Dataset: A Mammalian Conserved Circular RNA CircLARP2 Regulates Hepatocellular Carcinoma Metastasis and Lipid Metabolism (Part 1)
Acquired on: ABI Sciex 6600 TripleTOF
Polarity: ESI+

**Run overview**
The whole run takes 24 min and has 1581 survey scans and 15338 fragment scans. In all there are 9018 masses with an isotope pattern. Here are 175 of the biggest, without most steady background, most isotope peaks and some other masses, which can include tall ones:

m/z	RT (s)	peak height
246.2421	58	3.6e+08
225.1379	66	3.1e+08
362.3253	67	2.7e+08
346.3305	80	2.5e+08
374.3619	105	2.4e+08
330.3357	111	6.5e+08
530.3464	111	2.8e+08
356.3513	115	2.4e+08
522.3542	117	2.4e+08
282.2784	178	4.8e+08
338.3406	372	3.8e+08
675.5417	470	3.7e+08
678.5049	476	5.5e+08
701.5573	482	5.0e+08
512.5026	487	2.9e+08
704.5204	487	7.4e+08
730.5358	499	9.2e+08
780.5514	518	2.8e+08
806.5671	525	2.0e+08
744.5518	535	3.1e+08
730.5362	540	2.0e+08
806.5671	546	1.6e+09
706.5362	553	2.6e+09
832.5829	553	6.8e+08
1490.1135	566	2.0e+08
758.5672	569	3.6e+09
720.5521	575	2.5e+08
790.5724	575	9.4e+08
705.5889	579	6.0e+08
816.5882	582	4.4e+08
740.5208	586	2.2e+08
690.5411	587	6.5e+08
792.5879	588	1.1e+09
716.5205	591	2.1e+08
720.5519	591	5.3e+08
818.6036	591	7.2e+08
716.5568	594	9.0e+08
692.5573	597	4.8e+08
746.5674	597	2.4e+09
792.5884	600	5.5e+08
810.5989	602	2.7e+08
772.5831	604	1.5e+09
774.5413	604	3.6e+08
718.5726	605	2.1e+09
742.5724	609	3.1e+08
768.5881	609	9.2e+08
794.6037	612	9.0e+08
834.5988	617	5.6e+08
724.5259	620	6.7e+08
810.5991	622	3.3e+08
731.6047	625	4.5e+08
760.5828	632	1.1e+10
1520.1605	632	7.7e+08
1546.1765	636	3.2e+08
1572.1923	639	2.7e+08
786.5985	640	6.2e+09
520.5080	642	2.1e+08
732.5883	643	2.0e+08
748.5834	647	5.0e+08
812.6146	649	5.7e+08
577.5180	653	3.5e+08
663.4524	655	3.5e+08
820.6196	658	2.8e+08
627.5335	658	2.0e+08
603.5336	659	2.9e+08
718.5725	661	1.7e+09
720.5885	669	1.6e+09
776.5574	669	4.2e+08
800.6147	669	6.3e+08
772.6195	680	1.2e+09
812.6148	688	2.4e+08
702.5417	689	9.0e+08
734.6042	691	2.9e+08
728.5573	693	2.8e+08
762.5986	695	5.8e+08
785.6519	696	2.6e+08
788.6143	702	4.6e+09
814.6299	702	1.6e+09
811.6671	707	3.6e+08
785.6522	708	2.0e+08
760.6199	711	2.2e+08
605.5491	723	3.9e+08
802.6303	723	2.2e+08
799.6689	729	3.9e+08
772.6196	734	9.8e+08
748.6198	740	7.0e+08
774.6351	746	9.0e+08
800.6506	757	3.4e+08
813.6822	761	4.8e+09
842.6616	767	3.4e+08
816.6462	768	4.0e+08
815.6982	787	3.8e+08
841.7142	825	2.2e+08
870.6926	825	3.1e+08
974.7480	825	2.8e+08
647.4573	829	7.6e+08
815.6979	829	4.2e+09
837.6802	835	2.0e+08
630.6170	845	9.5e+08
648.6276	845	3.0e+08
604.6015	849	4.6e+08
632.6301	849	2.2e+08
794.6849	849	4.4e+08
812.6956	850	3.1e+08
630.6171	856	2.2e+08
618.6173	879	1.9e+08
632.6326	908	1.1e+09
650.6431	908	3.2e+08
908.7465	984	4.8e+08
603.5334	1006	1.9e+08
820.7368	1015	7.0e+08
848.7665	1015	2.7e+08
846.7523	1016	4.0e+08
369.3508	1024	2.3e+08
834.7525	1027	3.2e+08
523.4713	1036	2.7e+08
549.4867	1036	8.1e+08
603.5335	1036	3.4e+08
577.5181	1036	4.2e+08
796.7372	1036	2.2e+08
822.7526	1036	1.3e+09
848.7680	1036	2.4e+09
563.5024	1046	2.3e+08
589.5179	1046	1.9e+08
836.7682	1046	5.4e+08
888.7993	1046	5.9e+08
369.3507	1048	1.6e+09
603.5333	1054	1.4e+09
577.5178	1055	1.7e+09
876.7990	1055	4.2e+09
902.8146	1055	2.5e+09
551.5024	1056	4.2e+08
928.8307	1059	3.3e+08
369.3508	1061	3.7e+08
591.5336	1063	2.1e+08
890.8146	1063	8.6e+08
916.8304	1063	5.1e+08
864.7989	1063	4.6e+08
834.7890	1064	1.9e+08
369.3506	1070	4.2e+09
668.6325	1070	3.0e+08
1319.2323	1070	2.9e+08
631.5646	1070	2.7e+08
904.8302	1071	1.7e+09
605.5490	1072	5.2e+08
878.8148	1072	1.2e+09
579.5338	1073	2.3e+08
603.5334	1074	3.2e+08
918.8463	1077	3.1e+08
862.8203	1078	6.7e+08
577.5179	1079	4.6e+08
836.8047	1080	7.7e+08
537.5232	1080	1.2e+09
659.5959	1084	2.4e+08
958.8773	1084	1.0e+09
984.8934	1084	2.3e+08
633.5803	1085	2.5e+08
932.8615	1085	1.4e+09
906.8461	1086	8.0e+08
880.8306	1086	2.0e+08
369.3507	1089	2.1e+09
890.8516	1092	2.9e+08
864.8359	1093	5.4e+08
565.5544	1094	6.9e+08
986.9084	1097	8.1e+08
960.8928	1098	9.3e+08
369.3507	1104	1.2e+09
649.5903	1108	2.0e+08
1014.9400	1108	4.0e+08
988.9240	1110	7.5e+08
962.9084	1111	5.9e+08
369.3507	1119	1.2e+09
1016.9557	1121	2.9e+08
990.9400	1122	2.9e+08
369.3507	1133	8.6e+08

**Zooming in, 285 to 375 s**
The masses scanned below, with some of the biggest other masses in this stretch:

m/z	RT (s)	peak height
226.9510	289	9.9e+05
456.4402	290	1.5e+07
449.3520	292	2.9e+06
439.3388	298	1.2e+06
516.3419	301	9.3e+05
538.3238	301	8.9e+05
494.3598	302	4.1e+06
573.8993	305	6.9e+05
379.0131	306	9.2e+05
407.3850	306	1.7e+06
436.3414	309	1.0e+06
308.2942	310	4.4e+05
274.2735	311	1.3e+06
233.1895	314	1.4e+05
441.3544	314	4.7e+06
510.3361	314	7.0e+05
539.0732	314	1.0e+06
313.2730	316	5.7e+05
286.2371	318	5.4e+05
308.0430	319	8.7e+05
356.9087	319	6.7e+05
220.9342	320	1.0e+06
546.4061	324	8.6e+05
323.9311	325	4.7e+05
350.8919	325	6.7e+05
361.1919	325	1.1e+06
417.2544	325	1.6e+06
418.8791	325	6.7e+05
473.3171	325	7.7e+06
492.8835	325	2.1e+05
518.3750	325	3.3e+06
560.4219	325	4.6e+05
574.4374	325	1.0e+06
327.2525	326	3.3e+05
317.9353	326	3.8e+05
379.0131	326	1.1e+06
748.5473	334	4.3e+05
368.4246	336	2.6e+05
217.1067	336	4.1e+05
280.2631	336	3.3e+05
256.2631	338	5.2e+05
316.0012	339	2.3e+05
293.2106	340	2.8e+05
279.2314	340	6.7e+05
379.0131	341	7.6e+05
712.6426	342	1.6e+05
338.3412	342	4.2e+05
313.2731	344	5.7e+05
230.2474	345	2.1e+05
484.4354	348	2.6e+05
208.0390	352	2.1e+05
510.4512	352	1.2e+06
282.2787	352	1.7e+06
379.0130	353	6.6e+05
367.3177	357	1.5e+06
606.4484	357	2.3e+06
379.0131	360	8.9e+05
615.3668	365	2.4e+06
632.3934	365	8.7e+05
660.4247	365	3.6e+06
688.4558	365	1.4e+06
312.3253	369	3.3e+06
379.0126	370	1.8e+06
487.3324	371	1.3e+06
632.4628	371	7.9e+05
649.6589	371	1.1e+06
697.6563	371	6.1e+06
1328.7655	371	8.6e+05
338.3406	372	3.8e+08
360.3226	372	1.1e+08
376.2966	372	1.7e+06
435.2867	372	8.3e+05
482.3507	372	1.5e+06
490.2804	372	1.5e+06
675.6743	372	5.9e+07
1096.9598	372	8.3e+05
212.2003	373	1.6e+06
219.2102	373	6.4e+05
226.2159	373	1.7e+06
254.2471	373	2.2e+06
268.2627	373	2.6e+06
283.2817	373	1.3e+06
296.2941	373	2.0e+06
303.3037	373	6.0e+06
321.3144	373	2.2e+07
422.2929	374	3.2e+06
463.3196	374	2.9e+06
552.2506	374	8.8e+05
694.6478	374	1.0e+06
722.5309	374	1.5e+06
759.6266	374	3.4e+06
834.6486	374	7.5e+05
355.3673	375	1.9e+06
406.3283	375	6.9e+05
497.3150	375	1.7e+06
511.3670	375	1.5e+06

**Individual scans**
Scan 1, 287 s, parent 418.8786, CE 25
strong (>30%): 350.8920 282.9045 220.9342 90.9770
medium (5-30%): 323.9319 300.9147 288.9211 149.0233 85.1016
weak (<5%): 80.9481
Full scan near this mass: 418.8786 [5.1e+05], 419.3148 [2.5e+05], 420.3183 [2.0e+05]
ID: Likely inorganic or metal-containing ion.

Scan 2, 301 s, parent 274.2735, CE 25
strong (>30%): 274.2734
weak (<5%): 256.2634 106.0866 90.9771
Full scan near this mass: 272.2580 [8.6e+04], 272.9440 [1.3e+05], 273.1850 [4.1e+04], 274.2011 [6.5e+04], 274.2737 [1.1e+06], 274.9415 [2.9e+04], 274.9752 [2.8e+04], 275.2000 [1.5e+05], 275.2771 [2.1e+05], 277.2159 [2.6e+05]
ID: Composition C16H36NO2+; not identified further.
Peaks: 106.0866 = C4H12NO2+ (C12H24 lost) | 256.2634 = C16H34NO+ (H2O lost) | 274.2734 = C16H36NO2+ (precursor)

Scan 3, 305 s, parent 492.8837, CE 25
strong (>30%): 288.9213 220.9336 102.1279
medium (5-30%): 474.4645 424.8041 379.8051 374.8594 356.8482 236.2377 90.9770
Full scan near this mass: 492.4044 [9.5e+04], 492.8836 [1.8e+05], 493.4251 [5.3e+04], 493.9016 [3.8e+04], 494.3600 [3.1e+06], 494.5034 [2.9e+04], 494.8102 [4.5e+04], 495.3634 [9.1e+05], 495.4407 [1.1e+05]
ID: Likely inorganic or metal-containing ion.

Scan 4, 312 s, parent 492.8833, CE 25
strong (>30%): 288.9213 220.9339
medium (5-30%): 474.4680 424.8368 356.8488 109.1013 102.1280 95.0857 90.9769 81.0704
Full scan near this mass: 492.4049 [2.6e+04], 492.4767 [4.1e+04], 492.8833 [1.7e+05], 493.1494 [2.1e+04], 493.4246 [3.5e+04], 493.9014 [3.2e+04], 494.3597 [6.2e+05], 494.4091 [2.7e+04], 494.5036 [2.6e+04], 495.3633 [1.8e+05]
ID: Likely inorganic or metal-containing ion.

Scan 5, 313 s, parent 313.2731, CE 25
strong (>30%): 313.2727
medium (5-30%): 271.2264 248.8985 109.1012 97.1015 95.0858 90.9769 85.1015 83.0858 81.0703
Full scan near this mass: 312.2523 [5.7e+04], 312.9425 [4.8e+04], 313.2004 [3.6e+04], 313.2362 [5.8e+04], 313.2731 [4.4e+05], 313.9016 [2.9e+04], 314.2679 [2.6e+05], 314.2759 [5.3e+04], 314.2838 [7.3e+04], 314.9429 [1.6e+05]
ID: Tentatively the lipid MG 16:0 (C19H38O4, [M+H-H2O]+).
Peaks: 81.0703 = C6H9+ | 83.0858 = C6H11+ | 85.1015 = C6H13+ | 95.0858 = C7H11+ | 97.1015 = C7H13+ | 109.1012 = C8H13+ | 271.2264 = C16H31O3+ (C3H6 lost) | 313.2727 = C19H37O3+ (precursor)

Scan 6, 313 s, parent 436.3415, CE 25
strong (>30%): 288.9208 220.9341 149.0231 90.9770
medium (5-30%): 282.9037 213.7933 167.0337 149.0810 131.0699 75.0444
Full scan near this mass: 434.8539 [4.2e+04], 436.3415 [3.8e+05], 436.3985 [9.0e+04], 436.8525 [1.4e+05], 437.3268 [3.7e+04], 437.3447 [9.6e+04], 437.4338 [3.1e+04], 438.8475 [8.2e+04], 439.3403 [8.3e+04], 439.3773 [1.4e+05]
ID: Composition C26H46NO4+; not identified further. Another ion of the same compound would help confirm this. Much of the strong signal is not assigned to this ion.

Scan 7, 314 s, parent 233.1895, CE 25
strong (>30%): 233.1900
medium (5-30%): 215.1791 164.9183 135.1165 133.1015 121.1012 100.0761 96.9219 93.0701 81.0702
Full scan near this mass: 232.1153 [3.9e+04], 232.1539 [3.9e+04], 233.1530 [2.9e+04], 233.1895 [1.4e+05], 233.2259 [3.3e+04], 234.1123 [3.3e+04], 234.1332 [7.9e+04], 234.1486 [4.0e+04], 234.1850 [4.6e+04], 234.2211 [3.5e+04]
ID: Composition C16H25O+; not identified further.
Peaks: 81.0702 = C6H9+ (C10H16O lost) | 93.0701 = C7H9+ (C9H16O lost) | 121.1012 = C9H13+ (C7H12O lost) | 133.1015 = C10H13+ (C6H12O lost) | 135.1165 = C10H15+ (C6H10O lost) | 215.1791 = C16H23+ (H2O lost) | 233.1900 = C16H25O+ (precursor)

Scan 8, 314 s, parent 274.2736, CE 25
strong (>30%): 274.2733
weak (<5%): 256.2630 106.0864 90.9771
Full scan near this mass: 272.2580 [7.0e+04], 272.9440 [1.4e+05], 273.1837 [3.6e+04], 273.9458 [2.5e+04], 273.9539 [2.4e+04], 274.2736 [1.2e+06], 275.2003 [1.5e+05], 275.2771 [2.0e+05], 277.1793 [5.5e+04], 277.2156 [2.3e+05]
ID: Composition C16H36NO2+; not identified further.
Peaks: 106.0864 = C4H12NO2+ (C12H24 lost) | 256.2630 = C16H34NO+ (H2O lost) | 274.2733 = C16H36NO2+ (precursor)

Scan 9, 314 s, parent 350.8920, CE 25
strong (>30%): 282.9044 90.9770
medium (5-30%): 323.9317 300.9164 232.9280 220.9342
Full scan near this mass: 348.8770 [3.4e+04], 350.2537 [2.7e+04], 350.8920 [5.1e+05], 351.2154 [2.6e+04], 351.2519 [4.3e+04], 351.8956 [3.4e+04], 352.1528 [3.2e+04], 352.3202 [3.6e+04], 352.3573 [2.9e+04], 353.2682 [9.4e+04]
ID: Likely inorganic or metal-containing ion.

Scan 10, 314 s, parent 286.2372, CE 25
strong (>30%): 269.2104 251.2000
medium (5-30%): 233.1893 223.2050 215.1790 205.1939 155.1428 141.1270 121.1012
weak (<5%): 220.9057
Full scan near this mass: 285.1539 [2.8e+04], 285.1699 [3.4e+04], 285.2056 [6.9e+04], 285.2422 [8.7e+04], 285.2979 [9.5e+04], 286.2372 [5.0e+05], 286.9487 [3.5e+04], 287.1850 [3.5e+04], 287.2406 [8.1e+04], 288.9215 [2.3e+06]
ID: Ion C16H32NO3+, likely [M+NH4]+ of C16H28O3; structure open.
Peaks: 121.1012 = C9H13+ | 141.1270 = C9H17O+ (C7H15NO2 lost) | 155.1428 = C10H19O+ (C6H13NO2 lost) | 215.1790 = C16H23+ | 223.2050 = C15H27O+ (CH5NO2 lost) | 233.1893 = C16H25O+ (2 H2O + NH3 lost) | 251.2000 = C16H27O2+ (H2O + NH3 lost) | 269.2104 = C16H29O3+ (NH3 lost)

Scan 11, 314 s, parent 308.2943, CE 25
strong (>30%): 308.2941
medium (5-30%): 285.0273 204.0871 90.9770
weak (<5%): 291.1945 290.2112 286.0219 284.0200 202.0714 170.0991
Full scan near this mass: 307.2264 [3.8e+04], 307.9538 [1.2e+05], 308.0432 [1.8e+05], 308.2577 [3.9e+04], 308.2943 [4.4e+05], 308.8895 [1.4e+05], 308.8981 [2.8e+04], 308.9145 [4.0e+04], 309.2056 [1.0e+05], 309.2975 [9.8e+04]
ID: Best ion formula, uncertain: C20H38NO+. The call may need more than this one scan.

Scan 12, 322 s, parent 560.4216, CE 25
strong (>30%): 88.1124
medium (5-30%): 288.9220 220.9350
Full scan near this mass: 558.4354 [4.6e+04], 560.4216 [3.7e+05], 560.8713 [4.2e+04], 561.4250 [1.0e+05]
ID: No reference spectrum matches. Formula candidates: C34H59NO3P+ 0.19. Low-mass fragments fit 88.1124 C5H14N+.

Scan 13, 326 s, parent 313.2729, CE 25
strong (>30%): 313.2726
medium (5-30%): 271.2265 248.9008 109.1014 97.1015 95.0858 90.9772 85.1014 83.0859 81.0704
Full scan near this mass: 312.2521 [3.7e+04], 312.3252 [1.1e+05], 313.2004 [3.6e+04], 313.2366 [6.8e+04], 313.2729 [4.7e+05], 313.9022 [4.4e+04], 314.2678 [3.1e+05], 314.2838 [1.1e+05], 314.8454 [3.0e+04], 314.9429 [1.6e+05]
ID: Tentatively the lipid MG 16:0 (C19H38O4, [M+H-H2O]+).
Peaks: 81.0704 = C6H9+ | 83.0859 = C6H11+ | 85.1014 = C6H13+ | 95.0858 = C7H11+ | 97.1015 = C7H13+ | 109.1014 = C8H13+ | 271.2265 = C16H31O3+ (C3H6 lost) | 313.2726 = C19H37O3+ (precursor)

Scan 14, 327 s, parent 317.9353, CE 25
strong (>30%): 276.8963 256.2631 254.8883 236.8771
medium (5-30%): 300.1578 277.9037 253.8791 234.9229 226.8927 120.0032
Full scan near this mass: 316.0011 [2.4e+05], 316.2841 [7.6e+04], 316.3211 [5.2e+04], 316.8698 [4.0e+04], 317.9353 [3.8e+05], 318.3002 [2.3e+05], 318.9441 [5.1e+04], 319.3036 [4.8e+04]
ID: Likely inorganic or metal-containing ion.

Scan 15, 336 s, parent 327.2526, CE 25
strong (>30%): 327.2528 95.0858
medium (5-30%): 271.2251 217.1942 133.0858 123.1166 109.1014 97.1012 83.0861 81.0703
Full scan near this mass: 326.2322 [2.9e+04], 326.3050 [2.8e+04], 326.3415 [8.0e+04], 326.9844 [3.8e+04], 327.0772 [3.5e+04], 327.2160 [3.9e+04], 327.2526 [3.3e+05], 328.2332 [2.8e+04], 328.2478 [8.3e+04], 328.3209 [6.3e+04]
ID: Composition C19H35O4+; not identified further.
Peaks: 81.0703 = C6H9+ | 83.0861 = C6H11+ | 95.0858 = C7H11+ | 97.1012 = C7H13+ | 109.1014 = C8H13+ | 123.1166 = C9H15+ | 327.2528 = C19H35O4+ (precursor)

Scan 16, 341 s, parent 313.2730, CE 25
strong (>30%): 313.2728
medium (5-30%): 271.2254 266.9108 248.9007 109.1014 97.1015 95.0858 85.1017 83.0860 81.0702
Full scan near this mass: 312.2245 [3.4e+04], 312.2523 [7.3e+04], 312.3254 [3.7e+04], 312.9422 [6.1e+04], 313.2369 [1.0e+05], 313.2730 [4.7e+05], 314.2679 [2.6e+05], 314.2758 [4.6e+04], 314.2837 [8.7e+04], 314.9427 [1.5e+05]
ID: Composition C19H37O3+; not identified further.
Peaks: 81.0702 = C6H9+ | 83.0860 = C6H11+ | 85.1017 = C6H13+ | 95.0858 = C7H11+ | 97.1015 = C7H13+ | 109.1014 = C8H13+ | 313.2728 = C19H37O3+ (precursor)

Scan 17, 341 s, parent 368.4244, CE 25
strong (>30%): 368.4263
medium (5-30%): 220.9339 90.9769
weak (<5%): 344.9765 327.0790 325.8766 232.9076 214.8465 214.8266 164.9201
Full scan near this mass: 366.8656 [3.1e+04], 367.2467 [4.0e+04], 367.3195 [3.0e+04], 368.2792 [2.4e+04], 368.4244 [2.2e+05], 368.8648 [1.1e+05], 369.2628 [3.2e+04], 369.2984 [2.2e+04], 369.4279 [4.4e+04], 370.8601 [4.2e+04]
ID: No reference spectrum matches. Formula: undetermined.

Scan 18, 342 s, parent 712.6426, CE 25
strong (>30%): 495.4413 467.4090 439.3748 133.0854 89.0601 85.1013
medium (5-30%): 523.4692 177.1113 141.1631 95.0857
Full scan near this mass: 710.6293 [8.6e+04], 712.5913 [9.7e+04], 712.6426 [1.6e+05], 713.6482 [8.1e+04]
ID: Lipid: TG 40:0 (C43H82O6, [M+NH4]+). Only the total of carbons and double bonds is known.
Peaks: 85.1013 = C6H13+ | 95.0857 = C7H11+ | 141.1631 = C10H21+ | 467.4090 = C29H55O4+ | 495.4413 = C31H59O4+

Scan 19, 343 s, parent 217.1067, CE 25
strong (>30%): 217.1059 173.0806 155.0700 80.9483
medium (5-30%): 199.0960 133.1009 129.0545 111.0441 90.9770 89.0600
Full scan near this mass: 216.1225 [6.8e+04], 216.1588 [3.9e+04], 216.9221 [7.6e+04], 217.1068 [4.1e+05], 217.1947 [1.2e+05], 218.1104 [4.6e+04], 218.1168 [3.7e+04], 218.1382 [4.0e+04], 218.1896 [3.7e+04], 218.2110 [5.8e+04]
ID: Ion C10H17O5+, likely [M+H]+ of C10H16O5; structure open.
Candidates, with the chance of each: Lactone G (AA-DEG), O=C1CCCCC(=O)OCCOCCO1 as [M+H]+ 0.29 | bis(2-hydroxyethyl) hexanedioate, O=C(CCCCC(=O)OCCO)OCCO as [M+H-H2O]+ 0.05 | not listed 0.66
Peaks: 89.0600 = C4H9O2+ (C6H8O3 lost) | 111.0441 = C6H7O2+ (C4H10O3 lost) | 129.0545 = C6H9O3+ (C4H8O2 lost) | 155.0700 = C8H11O3+ (C2H6O2 lost) | 173.0806 = C8H13O4+ (C2H4O lost) | 199.0960 = C10H15O4+ (H2O lost) | 217.1059 = C10H17O5+ (precursor)

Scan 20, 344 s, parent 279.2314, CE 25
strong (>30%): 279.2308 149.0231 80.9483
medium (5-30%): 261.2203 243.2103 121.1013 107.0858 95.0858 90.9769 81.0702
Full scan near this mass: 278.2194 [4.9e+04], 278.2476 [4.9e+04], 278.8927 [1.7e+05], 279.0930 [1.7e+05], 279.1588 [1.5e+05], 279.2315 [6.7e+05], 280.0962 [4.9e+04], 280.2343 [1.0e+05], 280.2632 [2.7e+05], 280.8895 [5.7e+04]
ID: Composition C18H31O2+; not identified further.

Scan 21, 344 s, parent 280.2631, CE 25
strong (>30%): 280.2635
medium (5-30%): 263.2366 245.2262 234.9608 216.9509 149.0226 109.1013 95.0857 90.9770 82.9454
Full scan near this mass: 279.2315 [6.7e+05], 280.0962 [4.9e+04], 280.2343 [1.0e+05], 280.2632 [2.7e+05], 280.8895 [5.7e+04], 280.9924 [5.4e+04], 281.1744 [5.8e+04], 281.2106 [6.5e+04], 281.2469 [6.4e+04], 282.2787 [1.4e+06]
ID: Composition C18H34NO+; not identified further. Another ion of the same compound would help confirm this. The spectrum may be mixed.
Peaks: 95.0857 = C7H11+ (C11H23NO lost) | 109.1013 = C8H13+ (C10H21NO lost) | 245.2262 = C18H29+ (H2O + NH3 lost) | 263.2366 = C18H31O+ (NH3 lost) | 280.2635 = C18H34NO+ (precursor)

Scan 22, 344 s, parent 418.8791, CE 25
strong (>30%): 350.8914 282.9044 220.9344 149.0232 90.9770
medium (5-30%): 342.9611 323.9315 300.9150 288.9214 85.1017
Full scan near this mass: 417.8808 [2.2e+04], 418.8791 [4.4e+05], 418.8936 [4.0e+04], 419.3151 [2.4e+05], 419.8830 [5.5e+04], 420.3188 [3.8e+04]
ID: Likely inorganic or metal-containing ion.

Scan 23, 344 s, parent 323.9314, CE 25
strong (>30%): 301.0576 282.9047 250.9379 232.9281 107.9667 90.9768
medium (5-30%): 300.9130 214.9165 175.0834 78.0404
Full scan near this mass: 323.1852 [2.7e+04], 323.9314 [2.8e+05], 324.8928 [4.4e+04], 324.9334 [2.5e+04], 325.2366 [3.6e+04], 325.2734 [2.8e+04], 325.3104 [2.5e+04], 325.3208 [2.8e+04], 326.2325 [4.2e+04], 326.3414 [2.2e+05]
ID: Likely inorganic or metal-containing ion.

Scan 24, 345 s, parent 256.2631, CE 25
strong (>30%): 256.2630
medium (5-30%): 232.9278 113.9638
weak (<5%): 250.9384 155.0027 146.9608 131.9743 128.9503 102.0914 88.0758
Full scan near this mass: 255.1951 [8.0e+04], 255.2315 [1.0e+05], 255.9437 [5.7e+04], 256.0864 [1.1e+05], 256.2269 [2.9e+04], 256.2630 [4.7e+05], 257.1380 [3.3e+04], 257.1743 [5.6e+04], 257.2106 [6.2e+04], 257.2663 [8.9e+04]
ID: Best ion formula, uncertain: C16H34NO+. The call may need more than this one scan.

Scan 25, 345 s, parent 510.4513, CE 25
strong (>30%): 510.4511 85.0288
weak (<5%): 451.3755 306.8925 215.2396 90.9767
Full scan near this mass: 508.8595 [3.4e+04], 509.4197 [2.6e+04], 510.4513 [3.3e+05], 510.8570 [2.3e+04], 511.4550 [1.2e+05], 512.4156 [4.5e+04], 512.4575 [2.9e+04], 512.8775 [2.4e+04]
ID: Tentatively the lipid CAR 24:1 (C31H60NO4, [M]+).
Peaks: 85.0288 = C4H5O2+ | 510.4511 = C31H60NO4+ (precursor)

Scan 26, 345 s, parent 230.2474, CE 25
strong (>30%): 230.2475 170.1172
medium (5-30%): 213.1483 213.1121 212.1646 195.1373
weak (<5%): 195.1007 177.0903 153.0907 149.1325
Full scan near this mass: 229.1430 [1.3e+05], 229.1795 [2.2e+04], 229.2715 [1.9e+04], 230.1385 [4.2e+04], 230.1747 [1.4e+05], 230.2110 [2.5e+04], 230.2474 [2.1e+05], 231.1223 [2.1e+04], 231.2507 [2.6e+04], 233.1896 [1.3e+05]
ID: Best ion formula, uncertain: C14H32NO+. The call may need more than this one scan.

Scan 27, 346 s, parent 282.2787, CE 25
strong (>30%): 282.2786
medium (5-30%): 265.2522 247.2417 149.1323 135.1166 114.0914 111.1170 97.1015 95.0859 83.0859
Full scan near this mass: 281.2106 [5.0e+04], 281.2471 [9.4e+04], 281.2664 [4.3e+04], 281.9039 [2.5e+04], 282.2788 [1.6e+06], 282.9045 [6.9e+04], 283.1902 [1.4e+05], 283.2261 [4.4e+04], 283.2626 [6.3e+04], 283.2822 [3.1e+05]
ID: Tentatively the lipid FA 18:1 amide (C18H35NO, [M+H]+).
Peaks: 83.0859 = C6H11+ (C12H25NO lost) | 95.0859 = C7H11+ (C11H25NO lost) | 97.1015 = C7H13+ (C11H23NO lost) | 111.1170 = C8H15+ (C10H21NO lost) | 114.0914 = C6H12NO+ (C12H24 lost) | 135.1166 = C10H15+ | 149.1323 = C11H17+ | 247.2417 = C18H31+ (H2O + NH3 lost) | 265.2522 = C18H33O+ (NH3 lost) | 282.2786 = C18H36NO+ (precursor)

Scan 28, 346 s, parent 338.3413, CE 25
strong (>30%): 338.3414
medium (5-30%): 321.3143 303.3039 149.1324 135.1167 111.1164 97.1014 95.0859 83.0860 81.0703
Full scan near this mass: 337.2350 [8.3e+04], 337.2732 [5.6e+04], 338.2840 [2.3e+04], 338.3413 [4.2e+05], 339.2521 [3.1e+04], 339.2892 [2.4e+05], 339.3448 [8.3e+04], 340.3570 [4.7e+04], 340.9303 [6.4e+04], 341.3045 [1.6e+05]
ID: Composition C22H44NO+; not identified further.
Peaks: 81.0703 = C6H9+ | 83.0860 = C6H11+ | 95.0859 = C7H11+ | 97.1014 = C7H13+ | 111.1164 = C8H15+ | 135.1167 = C10H15+ | 149.1324 = C11H17+ | 338.3414 = C22H44NO+ (precursor)

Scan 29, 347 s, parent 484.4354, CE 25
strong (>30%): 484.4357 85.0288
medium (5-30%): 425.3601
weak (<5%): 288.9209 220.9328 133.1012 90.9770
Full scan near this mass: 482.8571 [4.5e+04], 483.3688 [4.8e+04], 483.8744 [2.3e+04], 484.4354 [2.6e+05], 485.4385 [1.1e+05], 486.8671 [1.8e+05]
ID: Composition C29H58NO4+; not identified further.
Peaks: 85.0288 = C4H5O2+ | 133.1012 = C10H13+ | 484.4357 = C29H58NO4+ (precursor)

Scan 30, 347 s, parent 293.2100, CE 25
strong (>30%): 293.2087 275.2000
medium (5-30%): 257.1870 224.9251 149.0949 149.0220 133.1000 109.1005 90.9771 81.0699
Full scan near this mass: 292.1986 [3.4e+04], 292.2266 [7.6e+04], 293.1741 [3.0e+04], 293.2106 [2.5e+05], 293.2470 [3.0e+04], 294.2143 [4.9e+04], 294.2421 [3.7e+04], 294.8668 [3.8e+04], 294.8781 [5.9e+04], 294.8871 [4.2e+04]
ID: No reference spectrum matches. Formula: undetermined. Losses from the precursor: H2O to 275.2000. Low-mass fragments fit 81.0699 C6H9+.

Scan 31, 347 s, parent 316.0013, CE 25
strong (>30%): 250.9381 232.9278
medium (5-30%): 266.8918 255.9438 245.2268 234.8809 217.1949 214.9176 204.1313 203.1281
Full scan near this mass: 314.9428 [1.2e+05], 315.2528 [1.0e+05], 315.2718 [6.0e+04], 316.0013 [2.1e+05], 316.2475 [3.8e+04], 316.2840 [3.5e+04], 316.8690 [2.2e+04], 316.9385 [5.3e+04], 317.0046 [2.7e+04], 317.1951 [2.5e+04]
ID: Likely inorganic or metal-containing ion.

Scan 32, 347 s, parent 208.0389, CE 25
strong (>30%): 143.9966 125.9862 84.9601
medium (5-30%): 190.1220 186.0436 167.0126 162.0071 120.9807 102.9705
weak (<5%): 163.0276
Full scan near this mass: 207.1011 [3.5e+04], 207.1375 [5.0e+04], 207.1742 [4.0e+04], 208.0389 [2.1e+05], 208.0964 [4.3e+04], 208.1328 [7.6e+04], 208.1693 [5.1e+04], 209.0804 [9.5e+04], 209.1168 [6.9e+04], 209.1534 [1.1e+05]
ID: Reads as calcium adduct ion (CaC7H10N3O2+).

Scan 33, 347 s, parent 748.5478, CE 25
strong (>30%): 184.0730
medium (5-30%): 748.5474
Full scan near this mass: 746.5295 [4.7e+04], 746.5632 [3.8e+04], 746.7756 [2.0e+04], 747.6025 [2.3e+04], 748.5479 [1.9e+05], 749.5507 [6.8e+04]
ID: Probably PC 32:1;O, C40H78NO9P, as [M+H]+.
Peaks: 184.0730 = C5H15NO4P+ | 748.5474 = C40H79NO9P+ (precursor)

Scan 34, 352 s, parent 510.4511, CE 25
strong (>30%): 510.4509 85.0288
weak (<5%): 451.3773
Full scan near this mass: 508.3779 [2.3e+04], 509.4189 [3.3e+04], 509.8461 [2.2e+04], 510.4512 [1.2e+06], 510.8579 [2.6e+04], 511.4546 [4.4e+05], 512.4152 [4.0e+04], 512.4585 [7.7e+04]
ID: Level 3: CAR 24:1 | C31H59NO4 | [M+H]+.
Peaks: 85.0288 = C4H5O2+ | 451.3773 = C28H51O4+ (C3H9N lost) | 510.4509 = C31H60NO4+ (precursor)

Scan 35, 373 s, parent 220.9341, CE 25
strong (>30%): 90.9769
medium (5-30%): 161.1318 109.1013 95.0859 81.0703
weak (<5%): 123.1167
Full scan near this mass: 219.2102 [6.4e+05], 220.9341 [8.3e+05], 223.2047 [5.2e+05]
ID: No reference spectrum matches. Formula: undetermined.

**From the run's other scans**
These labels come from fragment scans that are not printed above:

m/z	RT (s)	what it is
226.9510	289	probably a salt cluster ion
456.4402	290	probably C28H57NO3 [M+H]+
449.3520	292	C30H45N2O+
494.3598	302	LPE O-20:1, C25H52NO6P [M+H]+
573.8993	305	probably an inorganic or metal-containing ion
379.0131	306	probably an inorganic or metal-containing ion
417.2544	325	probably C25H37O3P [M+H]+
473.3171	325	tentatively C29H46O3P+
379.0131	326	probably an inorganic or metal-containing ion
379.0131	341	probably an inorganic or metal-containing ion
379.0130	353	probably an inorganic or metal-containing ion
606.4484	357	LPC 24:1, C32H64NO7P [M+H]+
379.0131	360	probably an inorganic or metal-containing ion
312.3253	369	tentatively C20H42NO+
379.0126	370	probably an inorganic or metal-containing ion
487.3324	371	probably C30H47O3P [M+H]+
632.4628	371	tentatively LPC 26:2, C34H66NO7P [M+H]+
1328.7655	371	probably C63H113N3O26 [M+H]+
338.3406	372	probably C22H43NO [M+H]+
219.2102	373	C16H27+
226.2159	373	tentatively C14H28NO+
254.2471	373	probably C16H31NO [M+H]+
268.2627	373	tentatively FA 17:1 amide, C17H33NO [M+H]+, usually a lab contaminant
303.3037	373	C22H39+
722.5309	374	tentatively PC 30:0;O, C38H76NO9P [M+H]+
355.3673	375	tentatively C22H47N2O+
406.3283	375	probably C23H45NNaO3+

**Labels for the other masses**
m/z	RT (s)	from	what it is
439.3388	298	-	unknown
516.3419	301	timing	probably [M+Na]+ of the molecule that gives 494.3598 (LPE O-20:1)
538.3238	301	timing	probably [M+2Na-H]+ of the molecule that gives 494.3598 (LPE O-20:1)
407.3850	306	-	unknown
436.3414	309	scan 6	probably C26H46NO4+ (the spectrum may be mixed)
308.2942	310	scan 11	tentatively C20H38NO+
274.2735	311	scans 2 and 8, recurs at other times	C16H36NO2+ (perhaps background, or a peak's tail)
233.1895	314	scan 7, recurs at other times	C16H25O+ (perhaps background, or a peak's tail)
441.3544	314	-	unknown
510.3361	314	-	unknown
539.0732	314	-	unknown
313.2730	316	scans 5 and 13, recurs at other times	tentatively MG 16:0, C19H38O4 [M+H-H2O]+ (perhaps background, or a peak's tail)
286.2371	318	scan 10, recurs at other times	probably C16H28O3 [M+NH4]+ (perhaps background, or a peak's tail)
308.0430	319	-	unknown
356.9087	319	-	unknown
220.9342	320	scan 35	unknown
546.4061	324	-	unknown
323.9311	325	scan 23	probably an inorganic or metal-containing ion
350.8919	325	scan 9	probably an inorganic or metal-containing ion
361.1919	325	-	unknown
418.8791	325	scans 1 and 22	probably an inorganic or metal-containing ion
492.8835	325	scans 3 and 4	probably an inorganic or metal-containing ion
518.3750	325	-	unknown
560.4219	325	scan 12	unknown
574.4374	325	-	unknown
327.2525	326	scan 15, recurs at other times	C19H35O4+ (perhaps background, or a peak's tail)
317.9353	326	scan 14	probably an inorganic or metal-containing ion
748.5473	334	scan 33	likely PC 32:1;O, C40H78NO9P [M+H]+
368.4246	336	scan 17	unknown
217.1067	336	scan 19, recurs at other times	probably C10H16O5 [M+H]+ (perhaps background, or a peak's tail)
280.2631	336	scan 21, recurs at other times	probably C18H34NO+ (the spectrum may be mixed) (perhaps background, or a peak's tail)
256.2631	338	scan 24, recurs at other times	tentatively C16H34NO+ (perhaps background, or a peak's tail)
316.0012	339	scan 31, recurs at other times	probably an inorganic or metal-containing ion (perhaps background, or a peak's tail)
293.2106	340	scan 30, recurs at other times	unknown (perhaps background, or a peak's tail)
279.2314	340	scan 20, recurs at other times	probably C18H31O2+ (perhaps background, or a peak's tail)
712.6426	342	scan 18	TG 40:0, C43H82O6 [M+NH4]+
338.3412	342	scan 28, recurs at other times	C22H44NO+ (perhaps background, or a peak's tail)
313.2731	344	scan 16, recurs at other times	C19H37O3+ (perhaps background, or a peak's tail)
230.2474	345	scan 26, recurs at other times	tentatively C14H32NO+ (perhaps background, or a peak's tail)
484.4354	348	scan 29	C29H58NO4+
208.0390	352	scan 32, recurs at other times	probably a calcium adduct ion (perhaps background, or a peak's tail)
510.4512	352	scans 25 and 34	CAR 24:1, C31H59NO4 [M+H]+
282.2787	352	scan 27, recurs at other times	tentatively FA 18:1 amide, C18H35NO [M+H]+, usually a lab contaminant (perhaps background, or a peak's tail)
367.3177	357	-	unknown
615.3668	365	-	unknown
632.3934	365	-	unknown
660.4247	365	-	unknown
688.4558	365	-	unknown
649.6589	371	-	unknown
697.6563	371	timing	probably [2M+Na]+ of the molecule that gives 338.3406 (C22H43NO)
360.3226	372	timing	probably [M+Na]+ of the molecule that gives 338.3406 (C22H43NO)
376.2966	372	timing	probably [M+K]+ of the molecule that gives 338.3406 (C22H43NO)
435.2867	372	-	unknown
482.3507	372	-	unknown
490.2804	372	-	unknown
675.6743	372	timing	probably [2M+H]+ of the molecule that gives 338.3406 (C22H43NO)
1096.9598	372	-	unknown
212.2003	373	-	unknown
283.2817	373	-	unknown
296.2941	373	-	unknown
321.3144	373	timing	probably [M+H-NH3]+ of the molecule that gives 338.3406 (C22H43NO)
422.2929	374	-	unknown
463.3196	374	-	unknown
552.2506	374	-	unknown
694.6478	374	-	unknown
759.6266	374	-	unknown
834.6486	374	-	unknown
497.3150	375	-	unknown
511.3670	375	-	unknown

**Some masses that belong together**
- At 302 s, 3 masses probably come from one molecule, LPE O-20:1 (C25H52NO6P): 494.3598 [M+H]+, 516.3419 [M+Na]+ and 538.3238 [M+2Na-H]+.
- At 372 s, 6 masses probably come from one molecule, C22H43NO: 338.3406 [M+H]+, 360.3226 [M+Na]+, 376.2966 [M+K]+, 675.6743 [2M+H]+, 697.6563 [2M+Na]+ and 321.3144 [M+H-NH3]+.